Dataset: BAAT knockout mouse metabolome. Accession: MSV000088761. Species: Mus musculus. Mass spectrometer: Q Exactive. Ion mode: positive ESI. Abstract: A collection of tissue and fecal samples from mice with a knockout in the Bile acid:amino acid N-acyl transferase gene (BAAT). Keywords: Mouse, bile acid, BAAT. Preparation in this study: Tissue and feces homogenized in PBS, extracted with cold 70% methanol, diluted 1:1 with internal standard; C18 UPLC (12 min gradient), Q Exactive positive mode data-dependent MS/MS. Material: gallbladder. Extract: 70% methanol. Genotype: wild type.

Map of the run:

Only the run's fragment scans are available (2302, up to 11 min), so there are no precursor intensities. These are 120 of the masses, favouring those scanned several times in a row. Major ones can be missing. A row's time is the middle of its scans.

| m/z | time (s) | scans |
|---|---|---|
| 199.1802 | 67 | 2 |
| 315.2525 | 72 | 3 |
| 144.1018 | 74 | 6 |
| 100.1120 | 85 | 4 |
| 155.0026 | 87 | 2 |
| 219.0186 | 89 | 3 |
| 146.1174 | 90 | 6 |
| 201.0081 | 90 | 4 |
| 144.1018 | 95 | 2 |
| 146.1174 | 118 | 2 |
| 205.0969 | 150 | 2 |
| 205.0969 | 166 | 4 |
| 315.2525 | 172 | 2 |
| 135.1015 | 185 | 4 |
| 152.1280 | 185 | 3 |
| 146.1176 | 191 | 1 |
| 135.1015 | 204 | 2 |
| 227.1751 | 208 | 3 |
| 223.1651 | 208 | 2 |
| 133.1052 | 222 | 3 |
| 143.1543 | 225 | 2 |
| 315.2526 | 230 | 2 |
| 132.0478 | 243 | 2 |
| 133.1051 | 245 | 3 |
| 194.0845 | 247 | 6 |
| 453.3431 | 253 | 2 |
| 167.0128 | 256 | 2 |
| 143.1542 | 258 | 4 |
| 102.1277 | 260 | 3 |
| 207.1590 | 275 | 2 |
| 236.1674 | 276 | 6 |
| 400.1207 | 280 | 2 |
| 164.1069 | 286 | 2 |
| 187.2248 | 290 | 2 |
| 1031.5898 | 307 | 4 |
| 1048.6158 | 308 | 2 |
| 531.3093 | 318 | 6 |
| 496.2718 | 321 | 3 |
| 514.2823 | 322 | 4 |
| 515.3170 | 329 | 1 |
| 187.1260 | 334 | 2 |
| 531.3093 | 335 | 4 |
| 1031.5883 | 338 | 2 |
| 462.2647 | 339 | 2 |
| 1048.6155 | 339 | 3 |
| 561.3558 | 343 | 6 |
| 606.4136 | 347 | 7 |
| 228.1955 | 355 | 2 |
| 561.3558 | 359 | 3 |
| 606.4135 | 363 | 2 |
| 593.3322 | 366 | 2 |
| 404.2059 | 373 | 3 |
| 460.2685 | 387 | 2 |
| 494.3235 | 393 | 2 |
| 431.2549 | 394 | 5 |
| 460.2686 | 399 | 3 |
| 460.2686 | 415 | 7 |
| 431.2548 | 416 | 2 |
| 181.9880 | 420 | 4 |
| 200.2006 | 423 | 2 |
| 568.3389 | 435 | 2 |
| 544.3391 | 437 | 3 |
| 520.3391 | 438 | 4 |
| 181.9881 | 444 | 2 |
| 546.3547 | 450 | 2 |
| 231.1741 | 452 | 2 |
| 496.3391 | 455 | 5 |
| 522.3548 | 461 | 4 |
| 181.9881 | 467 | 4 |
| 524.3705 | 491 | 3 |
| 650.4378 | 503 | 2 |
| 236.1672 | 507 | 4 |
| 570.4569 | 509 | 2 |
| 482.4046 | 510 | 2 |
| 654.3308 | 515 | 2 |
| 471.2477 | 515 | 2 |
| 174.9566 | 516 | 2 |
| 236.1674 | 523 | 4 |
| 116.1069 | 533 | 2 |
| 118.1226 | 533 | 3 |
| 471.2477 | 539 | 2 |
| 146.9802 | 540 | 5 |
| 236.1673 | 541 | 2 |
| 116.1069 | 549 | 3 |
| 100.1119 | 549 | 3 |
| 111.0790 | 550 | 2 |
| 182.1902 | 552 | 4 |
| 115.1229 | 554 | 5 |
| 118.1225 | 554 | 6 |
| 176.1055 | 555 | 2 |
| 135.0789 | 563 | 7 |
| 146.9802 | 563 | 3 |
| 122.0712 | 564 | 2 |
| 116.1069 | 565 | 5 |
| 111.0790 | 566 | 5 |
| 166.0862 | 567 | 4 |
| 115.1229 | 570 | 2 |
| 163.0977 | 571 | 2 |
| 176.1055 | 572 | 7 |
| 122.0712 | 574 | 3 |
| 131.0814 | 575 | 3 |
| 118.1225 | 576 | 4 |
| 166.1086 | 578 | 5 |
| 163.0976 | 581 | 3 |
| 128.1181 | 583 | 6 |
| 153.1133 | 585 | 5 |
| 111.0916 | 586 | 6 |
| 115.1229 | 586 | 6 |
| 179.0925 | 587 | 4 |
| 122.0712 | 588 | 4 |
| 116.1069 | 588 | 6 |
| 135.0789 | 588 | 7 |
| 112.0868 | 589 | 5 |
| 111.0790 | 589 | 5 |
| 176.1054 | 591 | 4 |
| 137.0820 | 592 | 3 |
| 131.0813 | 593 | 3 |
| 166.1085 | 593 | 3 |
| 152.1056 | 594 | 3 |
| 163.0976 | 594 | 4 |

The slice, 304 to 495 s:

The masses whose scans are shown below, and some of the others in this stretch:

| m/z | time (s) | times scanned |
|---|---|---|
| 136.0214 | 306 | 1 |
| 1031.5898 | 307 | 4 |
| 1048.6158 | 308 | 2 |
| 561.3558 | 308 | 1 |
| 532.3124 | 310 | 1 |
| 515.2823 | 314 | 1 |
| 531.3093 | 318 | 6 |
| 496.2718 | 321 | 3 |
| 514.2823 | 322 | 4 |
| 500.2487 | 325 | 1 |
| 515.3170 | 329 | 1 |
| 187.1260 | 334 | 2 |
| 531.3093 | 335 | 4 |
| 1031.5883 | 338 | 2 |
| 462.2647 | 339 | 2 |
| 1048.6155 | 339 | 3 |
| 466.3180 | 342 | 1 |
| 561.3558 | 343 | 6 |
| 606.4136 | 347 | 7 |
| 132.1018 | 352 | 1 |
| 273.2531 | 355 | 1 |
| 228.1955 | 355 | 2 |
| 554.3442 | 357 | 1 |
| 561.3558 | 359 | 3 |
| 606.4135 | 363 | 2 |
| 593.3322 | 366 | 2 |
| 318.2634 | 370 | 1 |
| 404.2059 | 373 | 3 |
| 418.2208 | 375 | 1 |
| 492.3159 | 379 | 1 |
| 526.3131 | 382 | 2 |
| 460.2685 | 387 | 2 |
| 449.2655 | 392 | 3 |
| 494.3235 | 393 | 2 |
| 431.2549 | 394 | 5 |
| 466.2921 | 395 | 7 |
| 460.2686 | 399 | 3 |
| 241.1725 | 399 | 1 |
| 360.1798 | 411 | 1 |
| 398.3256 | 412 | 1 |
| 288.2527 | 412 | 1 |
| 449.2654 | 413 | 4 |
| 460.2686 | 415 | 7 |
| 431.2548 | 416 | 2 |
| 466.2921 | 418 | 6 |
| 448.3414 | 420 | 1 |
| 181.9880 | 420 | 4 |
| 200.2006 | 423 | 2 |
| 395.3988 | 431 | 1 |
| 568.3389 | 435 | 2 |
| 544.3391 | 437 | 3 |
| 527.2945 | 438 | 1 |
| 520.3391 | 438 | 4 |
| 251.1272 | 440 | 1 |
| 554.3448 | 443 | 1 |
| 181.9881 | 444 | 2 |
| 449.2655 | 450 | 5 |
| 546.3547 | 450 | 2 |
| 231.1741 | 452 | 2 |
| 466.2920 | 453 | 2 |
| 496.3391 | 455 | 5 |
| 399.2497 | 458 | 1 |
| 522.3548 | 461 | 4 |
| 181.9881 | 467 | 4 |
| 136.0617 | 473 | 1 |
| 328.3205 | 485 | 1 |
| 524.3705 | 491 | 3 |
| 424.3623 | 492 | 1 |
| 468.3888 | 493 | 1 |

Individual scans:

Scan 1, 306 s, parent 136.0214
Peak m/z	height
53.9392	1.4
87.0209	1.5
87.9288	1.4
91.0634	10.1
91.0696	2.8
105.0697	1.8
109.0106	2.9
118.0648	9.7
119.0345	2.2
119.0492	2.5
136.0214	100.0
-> Ion formula probably C7H6NS+.

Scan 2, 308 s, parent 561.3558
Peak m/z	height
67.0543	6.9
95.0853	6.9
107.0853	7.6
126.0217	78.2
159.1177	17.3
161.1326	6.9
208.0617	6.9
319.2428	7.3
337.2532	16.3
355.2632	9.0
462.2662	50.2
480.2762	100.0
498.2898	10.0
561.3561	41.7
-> Ion formula probably C28H53N2O7S+. Confidence 0.60.
Fragment ions:
- 67.0543 = C5H7+
- 95.0853 = C7H11+
- 107.0853 = C8H11+
- 126.0217 = C2H8NO3S+
- 161.1326 = C12H17+
- 462.2662 = C26H40NO4S+
- 480.2762 = C26H42NO5S+
- 561.3561 = precursor

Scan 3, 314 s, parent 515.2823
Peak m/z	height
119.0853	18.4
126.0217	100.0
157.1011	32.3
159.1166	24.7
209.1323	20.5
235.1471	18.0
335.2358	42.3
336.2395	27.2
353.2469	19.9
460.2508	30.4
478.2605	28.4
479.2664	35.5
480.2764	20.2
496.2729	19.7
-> By mass alone: 159.1166 C12H15+, 157.1011 C12H13+, 119.0853 C9H11+.

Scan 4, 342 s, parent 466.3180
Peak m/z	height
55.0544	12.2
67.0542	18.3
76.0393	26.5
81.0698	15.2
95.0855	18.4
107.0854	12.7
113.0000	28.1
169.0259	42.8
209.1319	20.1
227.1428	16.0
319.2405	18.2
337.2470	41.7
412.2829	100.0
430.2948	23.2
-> By mass alone: 107.0854 C8H11+, 95.0855 C7H11+, 81.0698 C6H9+, 76.0393 C2H6NO2+, 67.0542 C5H7+, 55.0544 C4H7+.

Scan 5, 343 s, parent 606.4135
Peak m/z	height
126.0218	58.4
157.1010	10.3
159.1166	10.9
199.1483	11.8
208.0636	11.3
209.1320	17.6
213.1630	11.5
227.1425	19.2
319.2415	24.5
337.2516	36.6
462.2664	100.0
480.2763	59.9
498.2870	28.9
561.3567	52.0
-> Mass differences fit C2H7N to 561.3567. By mass alone: 159.1166 C12H15+, 157.1010 C12H13+.

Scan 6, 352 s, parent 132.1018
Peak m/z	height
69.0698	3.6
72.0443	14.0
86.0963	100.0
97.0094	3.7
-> [M+H]+ of C6H13NO2; a weak lead is Leucine, CC(C)CC(N)C(=O)O or something close to it. Confidence 0.68. Likely class: Carboxylic acids and derivatives.
Fragment ions:
- 72.0443 = C3H6NO+
- 86.0963 = C5H12N+

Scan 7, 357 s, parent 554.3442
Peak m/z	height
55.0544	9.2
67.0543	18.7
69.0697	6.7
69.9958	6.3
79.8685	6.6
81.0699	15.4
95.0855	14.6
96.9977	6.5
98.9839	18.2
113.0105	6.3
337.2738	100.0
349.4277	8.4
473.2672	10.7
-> Ion formula C26H53NO9P+; adduct and structure open. Confidence 0.92. Likely class: Glycerophospholipids. This scan alone may not settle the call.
Fragment ions:
- 55.0544 = C4H7+
- 67.0543 = C5H7+
- 69.0697 = C5H9+
- 81.0699 = C6H9+
- 95.0855 = C7H11+
- 98.9839 = H4O4P+
- 337.2738 = C21H37O3+

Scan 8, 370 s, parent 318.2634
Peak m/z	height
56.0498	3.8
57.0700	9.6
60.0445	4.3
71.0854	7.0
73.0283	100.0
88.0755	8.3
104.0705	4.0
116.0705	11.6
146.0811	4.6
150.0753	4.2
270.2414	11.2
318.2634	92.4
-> Ion formula probably C17H36NO4+. Confidence 0.88.
Fragment ions:
- 57.0700 = C4H9+
- 60.0445 = C2H6NO+
- 71.0854 = C5H11+
- 73.0283 = C3H5O2+
- 88.0755 = C4H10NO+
- 104.0705 = C4H10NO2+
- 116.0705 = C5H10NO2+
- 146.0811 = C6H12NO3+
- 150.0753 = C5H12NO4+
- 270.2414 = C16H32NO2+
- 318.2634 = precursor

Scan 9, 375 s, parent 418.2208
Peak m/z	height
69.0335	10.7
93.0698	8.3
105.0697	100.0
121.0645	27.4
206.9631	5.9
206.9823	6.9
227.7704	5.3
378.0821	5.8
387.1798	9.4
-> Tentative formulas, best first: C23H32NO6+ 0.13. By mass alone: 121.0645 C8H9O+, 105.0697 C8H9+, 93.0698 C7H9+, 69.0335 C4H5O+.

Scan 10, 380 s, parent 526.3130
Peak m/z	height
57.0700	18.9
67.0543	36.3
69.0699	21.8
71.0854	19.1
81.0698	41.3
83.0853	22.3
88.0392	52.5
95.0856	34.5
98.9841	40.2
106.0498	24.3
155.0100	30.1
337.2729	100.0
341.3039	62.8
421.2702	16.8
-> Probably LPS 18:0, C24H48NO9P, as [M+H]+. Confidence 0.82.
Fragment ions:
- 57.0700 = C4H9+
- 67.0543 = C5H7+
- 69.0699 = C5H9+
- 71.0854 = C5H11+
- 81.0698 = C6H9+
- 83.0853 = C6H11+
- 88.0392 = C3H6NO2+
- 95.0856 = C7H11+
- 98.9841 = H4O4P+
- 106.0498 = C3H8NO3+
- 155.0100 = C3H8O5P+
- 337.2729 = C21H37O3+
- 341.3039 = C21H41O3+
- 421.2702 = C21H42O6P+

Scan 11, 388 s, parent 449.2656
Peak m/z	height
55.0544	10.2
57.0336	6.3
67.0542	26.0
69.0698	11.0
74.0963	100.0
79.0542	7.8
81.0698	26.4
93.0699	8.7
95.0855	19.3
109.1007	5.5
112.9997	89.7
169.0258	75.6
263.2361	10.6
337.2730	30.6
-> Ion formula C22H42O7P+; adduct and structure open. Confidence 0.93.
Fragment ions:
- 55.0544 = C4H7+
- 57.0336 = C3H5O+
- 67.0542 = C5H7+
- 69.0698 = C5H9+
- 79.0542 = C6H7+
- 81.0698 = C6H9+
- 93.0699 = C7H9+
- 95.0855 = C7H11+
- 109.1007 = C8H13+
- 112.9997 = CH6O4P+
- 169.0258 = C4H10O5P+
- 263.2361 = C18H31O+
- 337.2730 = C21H37O3+

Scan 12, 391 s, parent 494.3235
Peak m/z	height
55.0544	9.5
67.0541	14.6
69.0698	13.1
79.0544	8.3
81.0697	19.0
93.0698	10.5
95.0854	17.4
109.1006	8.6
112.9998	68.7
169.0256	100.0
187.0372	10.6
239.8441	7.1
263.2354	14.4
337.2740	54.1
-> Ion C24H49NO7P+, likely [M+NH4]+ of C24H45O7P; structure open. Confidence 0.76. Likely class: Glycerophospholipids.
Fragment ions:
- 55.0544 = C4H7+
- 67.0541 = C5H7+
- 69.0698 = C5H9+
- 79.0544 = C6H7+
- 81.0697 = C6H9+
- 93.0698 = C7H9+
- 95.0854 = C7H11+
- 109.1006 = C8H13+
- 112.9998 = CH6O4P+
- 169.0256 = C4H10O5P+
- 187.0372 = C4H12O6P+
- 337.2740 = C21H37O3+

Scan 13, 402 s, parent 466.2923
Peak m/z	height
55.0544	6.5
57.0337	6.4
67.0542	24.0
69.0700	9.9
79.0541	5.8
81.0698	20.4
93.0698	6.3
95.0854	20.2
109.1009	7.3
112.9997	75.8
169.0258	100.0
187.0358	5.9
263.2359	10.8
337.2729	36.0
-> [M+NH4]+ of C22H41O7P; a weak lead is CCCCCC=CCC=CCCCCCCCC(=O)OCC(O)COP(=O)(O)OC or something close to it. Confidence 0.60. Likely class: Glycerophospholipids.
Fragment ions:
- 55.0544 = C4H7+
- 57.0337 = C3H5O+
- 67.0542 = C5H7+
- 69.0700 = C5H9+
- 79.0541 = C6H7+
- 81.0698 = C6H9+
- 93.0698 = C7H9+
- 95.0854 = C7H11+
- 109.1009 = C8H13+
- 112.9997 = CH6O4P+
- 169.0258 = C4H10O5P+
- 187.0358 = C4H12O6P+
- 263.2359 = C18H31O+
- 337.2729 = C21H37O3+

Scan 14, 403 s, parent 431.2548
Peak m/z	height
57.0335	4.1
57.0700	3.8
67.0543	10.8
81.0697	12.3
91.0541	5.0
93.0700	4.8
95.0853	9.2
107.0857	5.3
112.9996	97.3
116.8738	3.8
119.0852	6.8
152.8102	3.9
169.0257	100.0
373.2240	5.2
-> Ion formula probably C22H40O6P+. Another ion of the same compound would help confirm this. Confidence 0.88.
Fragment ions:
- 57.0335 = C3H5O+
- 67.0543 = C5H7+
- 81.0697 = C6H9+
- 91.0541 = C7H7+
- 93.0700 = C7H9+
- 95.0853 = C7H11+
- 107.0857 = C8H11+
- 112.9996 = CH6O4P+
- 119.0852 = C9H11+
- 169.0257 = C4H10O5P+

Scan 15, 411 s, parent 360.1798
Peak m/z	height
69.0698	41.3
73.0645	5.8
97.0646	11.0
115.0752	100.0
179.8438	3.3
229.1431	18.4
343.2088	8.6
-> Ion formula probably C20H26NO5+. This spectrum alone may not be enough to confirm it. Confidence 0.72.
Fragment ions:
- 69.0698 = C5H9+
- 73.0645 = C4H9O+
- 97.0646 = C6H9O+
- 115.0752 = C6H11O2+
- 229.1431 = C12H21O4+

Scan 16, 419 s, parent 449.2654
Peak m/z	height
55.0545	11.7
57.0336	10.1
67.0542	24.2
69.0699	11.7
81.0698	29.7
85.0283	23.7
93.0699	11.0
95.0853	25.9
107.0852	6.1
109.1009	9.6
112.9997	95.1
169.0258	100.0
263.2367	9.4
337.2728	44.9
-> [M+H]+ of C22H41O7P; a weak lead is CCCCCC=CCC=CCCCCCCCC(=O)OCC(O)COP(=O)(O)OC or something close to it. Confidence 0.53.
Fragment ions:
- 55.0545 = C4H7+
- 57.0336 = C3H5O+
- 67.0542 = C5H7+
- 69.0699 = C5H9+
- 81.0698 = C6H9+
- 85.0283 = C4H5O2+
- 93.0699 = C7H9+
- 95.0853 = C7H11+
- 107.0852 = C8H11+
- 109.1009 = C8H13+
- 112.9997 = CH6O4P+
- 169.0258 = C4H10O5P+
- 263.2367 = C18H31O+
- 337.2728 = C21H37O3+

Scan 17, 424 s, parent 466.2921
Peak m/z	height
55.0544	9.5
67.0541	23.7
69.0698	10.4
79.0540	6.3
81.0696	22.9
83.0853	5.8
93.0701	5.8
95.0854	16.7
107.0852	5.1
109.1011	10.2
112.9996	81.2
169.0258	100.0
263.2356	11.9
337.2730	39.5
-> [M+NH4]+ of C22H41O7P; a weak lead is CCCCCC=CCC=CCCCCCCCC(=O)OCC(O)COP(=O)(O)OC or something close to it. Confidence 0.60. Likely class: Glycerophospholipids.
Fragment ions:
- 55.0544 = C4H7+
- 67.0541 = C5H7+
- 69.0698 = C5H9+
- 79.0540 = C6H7+
- 81.0696 = C6H9+
- 83.0853 = C6H11+
- 93.0701 = C7H9+
- 95.0854 = C7H11+
- 107.0852 = C8H11+
- 109.1011 = C8H13+
- 112.9996 = CH6O4P+
- 169.0258 = C4H10O5P+
- 263.2356 = C18H31O+
- 337.2730 = C21H37O3+

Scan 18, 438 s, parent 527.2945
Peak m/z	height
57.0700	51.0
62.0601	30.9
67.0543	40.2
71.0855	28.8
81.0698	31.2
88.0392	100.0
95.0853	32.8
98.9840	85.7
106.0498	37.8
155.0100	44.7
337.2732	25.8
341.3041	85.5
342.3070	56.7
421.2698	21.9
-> By mass alone: 106.0498 C3H8NO3+, 95.0853 C7H11+, 88.0392 C3H6NO2+, 81.0698 C6H9+, 71.0855 C5H11+, 67.0543 C5H7+, 62.0601 C2H8NO+, 57.0700 C4H9+.

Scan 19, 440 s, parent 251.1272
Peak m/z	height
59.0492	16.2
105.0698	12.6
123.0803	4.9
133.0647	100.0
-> Ion C14H19O4+, likely [M+H]+ of C14H18O4; structure open. Confidence 0.75.
Fragment ions:
- 59.0492 = C3H7O+
- 105.0698 = C8H9+
- 123.0803 = C8H11O+
- 133.0647 = C9H9O+

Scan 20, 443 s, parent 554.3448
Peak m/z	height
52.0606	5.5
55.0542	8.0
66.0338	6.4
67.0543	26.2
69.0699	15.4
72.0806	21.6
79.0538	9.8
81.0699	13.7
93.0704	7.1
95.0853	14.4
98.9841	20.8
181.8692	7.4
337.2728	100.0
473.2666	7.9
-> Tentative formulas, best first: C26H53NO9P+ 0.78. The first would be C26H52NO9P as [M+H]+. Assuming C26H53NO9P+: assigned product ions: 473.2666 C24H42O7P+, 337.2728 C21H37O3+, 98.9841 H4O4P+, 95.0853 C7H11+, 93.0704 C7H9+, 81.0699 C6H9+, 79.0538 C6H7+, 72.0806 C4H10N+, 69.0699 C5H9+, 67.0543 C5H7+, 66.0338 C4H4N+, 55.0542 C4H7+.

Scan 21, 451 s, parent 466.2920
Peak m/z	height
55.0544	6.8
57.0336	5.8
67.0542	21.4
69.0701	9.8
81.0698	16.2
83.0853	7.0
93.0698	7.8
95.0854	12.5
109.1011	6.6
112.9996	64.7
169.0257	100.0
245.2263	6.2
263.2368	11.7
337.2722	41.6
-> [M+NH4]+ of C22H41O7P; a weak lead is CCCCCC=CCC=CCCCCCCCC(=O)OCC(O)COP(=O)(O)OC or something close to it. Confidence 0.60. Likely class: Glycerophospholipids.
Fragment ions:
- 55.0544 = C4H7+
- 57.0336 = C3H5O+
- 67.0542 = C5H7+
- 69.0701 = C5H9+
- 81.0698 = C6H9+
- 83.0853 = C6H11+
- 93.0698 = C7H9+
- 95.0854 = C7H11+
- 109.1011 = C8H13+
- 112.9996 = CH6O4P+
- 169.0257 = C4H10O5P+
- 245.2263 = C18H29+
- 263.2368 = C18H31O+
- 337.2722 = C21H37O3+

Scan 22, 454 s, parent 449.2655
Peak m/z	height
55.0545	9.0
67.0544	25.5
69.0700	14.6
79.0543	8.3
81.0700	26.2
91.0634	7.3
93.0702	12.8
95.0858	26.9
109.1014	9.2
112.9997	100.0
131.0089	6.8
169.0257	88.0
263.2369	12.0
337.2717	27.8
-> [M+H]+ of C22H41O7P; a weak lead is CCCCCC=CCC=CCCCCCCCC(=O)OCC(O)COP(=O)(O)OC or something close to it. Confidence 0.53. Likely class: Glycerophospholipids.
Fragment ions:
- 55.0545 = C4H7+
- 67.0544 = C5H7+
- 69.0700 = C5H9+
- 79.0543 = C6H7+
- 81.0700 = C6H9+
- 93.0702 = C7H9+
- 95.0858 = C7H11+
- 109.1014 = C8H13+
- 112.9997 = CH6O4P+
- 169.0257 = C4H10O5P+
- 263.2369 = C18H31O+

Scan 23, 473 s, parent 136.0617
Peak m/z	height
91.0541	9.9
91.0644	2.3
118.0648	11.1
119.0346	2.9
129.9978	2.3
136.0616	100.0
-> Ion formula probably C5H6N5+.

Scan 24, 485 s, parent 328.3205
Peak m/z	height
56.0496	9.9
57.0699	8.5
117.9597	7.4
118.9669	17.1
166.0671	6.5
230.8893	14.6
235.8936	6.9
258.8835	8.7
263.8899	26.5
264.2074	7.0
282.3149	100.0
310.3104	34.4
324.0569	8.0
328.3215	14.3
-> Tentative formulas, best first: C20H42NO2+ 0.95. The first would be C20H41NO2 as [M+H]+. Assuming C20H42NO2+: peaks explained: 310.3104 C20H40NO+, 282.3149 C19H40N+, 57.0699 C4H9+, 56.0496 C3H6N+. Mass differences fit H2O to 310.3104, CH2O2 to 282.3149.

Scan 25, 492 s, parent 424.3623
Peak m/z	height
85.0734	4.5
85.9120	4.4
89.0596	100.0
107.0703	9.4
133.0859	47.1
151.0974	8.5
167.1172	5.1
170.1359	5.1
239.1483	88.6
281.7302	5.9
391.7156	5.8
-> Likely Laureth-5, CCCCCCCCCCCCOCCOCCOCCOCCOCCO or a close isomer (C22H46O6, [M+NH4]+). Confidence 0.76. Likely class: Organooxygen compounds.
Structure candidates for C22H46O6 [M+NH4]+, most likely first:
- Laureth-5, CCCCCCCCCCCCOCCOCCOCCOCCOCCO (48%)
- CCCCCCCCCCC(C)OCCOCCOCCOCCOCCO (17%)
- CCCCCCCCCC(CC)OCCOCCOCCOCCOCCO (9%)
- CCCCCCCC(CCCC)OCCOCCOCCOCCOCCO (4%)
- something else (22%)
Fragment ions:
- 107.0703 = C4H11O3+
- 239.1483 = C10H23O6+

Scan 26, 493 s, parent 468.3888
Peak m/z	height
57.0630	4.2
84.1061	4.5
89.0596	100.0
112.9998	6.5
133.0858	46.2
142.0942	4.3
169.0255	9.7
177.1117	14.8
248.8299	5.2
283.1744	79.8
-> Ion C24H54NO7+, likely [M+NH4]+ of C24H50O7; structure open. Confidence 0.88. Likely class: Organooxygen compounds.
Structure candidates for C24H50O7 [M+NH4]+, most likely first:
- Hexaethylene glycol monododecyl ether, CCCCCCCCCCCCOCCOCCOCCOCCOCCOCCO (15%)
- CCCCCCCCCCC(C)OCCOCCOCCOCCOCCOCCO (in silico) (5%)
- CCCCCCCC(CCCC)OCCOCCOCCOCCOCCOCCO (4%)
- something else (76%)
Fragment ions:
- 283.1744 = C12H27O7+

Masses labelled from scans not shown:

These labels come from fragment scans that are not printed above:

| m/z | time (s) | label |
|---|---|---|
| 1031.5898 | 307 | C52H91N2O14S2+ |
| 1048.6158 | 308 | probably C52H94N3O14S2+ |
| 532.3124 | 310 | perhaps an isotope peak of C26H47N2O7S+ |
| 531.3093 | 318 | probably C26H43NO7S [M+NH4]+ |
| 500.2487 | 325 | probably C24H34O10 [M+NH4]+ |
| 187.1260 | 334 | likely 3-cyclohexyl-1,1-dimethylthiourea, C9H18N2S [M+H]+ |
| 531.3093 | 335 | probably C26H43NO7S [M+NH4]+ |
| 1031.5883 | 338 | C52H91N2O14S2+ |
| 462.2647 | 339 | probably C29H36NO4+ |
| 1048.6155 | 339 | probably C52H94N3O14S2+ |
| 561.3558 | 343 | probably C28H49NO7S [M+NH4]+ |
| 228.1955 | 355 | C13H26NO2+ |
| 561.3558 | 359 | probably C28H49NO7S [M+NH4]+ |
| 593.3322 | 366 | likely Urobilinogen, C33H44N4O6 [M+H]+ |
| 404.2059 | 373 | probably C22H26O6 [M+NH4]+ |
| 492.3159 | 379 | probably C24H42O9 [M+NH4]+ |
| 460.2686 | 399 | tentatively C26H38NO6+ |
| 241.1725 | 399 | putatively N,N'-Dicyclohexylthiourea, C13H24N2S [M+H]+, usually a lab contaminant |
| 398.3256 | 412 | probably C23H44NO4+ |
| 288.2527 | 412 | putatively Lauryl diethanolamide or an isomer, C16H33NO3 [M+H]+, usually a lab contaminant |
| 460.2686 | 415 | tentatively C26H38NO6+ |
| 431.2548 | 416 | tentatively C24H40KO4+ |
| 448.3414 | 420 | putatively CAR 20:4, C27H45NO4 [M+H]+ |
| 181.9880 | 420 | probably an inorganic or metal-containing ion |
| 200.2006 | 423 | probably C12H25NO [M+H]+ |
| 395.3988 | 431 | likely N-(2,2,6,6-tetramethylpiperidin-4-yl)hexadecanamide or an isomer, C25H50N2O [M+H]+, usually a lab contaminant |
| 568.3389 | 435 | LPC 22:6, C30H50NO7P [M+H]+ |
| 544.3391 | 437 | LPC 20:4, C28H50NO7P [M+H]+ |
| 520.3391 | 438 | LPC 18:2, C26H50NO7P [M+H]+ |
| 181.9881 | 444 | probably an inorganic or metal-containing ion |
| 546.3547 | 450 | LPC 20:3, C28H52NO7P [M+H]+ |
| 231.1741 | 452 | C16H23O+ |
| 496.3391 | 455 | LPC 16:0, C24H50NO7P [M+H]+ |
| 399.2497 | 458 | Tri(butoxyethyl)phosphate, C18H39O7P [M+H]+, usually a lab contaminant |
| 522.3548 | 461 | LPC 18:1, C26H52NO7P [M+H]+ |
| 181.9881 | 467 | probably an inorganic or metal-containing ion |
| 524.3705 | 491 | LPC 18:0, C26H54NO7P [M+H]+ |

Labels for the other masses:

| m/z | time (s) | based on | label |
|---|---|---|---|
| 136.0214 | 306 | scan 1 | tentatively C7H6NS+ |
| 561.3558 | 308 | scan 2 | tentatively C28H53N2O7S+ |
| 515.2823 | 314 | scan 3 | unassigned |
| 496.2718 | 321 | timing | probably [M+H-H2O]+ of the molecule that gives 531.3093 (C26H43NO7S) |
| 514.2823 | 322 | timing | probably [M+H]+ of the molecule that gives 531.3093 (C26H43NO7S) |
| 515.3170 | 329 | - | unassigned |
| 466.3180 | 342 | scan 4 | unassigned |
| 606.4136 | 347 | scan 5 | unassigned |
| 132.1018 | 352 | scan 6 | tentatively Leucine or an isomer, C6H13NO2 [M+H]+ |
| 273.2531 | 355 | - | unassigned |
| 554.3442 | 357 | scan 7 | probably C26H53NO9P+ |
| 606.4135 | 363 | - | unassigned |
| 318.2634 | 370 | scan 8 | tentatively C17H36NO4+ |
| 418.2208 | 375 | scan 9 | unassigned |
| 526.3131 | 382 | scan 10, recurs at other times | likely LPS 18:0, C24H48NO9P [M+H]+ (perhaps background, or a peak's tail) |
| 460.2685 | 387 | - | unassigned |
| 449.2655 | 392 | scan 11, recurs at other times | C22H42O7P+ (perhaps background, or a peak's tail) |
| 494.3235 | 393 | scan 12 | probably C24H45O7P [M+NH4]+ |
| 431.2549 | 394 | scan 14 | tentatively C22H40O6P+ |
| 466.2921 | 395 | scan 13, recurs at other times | tentatively CCCCCC=CCC=CCCCCCCCC(=O)OCC(O)COP(=O)(O)OC or an isomer, C22H41O7P [M+NH4]+ (perhaps background, or a peak's tail) |
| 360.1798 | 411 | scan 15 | tentatively C20H26NO5+ |
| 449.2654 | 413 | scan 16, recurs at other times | tentatively CCCCCC=CCC=CCCCCCCCC(=O)OCC(O)COP(=O)(O)OC or an isomer, C22H41O7P [M+H]+ (perhaps background, or a peak's tail) |
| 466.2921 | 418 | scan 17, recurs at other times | tentatively CCCCCC=CCC=CCCCCCCCC(=O)OCC(O)COP(=O)(O)OC or an isomer, C22H41O7P [M+NH4]+ (perhaps background, or a peak's tail) |
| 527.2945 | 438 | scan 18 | unassigned |
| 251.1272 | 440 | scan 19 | probably C14H18O4 [M+H]+ |
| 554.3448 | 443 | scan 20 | unassigned |
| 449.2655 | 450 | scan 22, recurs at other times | tentatively CCCCCC=CCC=CCCCCCCCC(=O)OCC(O)COP(=O)(O)OC or an isomer, C22H41O7P [M+H]+ (perhaps background, or a peak's tail) |
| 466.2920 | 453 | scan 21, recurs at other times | tentatively CCCCCC=CCC=CCCCCCCCC(=O)OCC(O)COP(=O)(O)OC or an isomer, C22H41O7P [M+NH4]+ (perhaps background, or a peak's tail) |
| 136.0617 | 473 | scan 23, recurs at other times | tentatively C5H6N5+ (perhaps background, or a peak's tail) |
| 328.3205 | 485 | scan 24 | unassigned |
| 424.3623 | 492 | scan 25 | likely Laureth-5 or an isomer, C22H46O6 [M+NH4]+, usually a lab contaminant |
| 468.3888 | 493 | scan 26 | probably C24H50O7 [M+NH4]+, in a PEG-type series, so probably a contaminant |

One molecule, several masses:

- At 318 s, 3 masses probably come from one molecule, C26H43NO7S: 531.3093 [M+NH4]+, 514.2823 [M+H]+ and 496.2718 [M+H-H2O]+.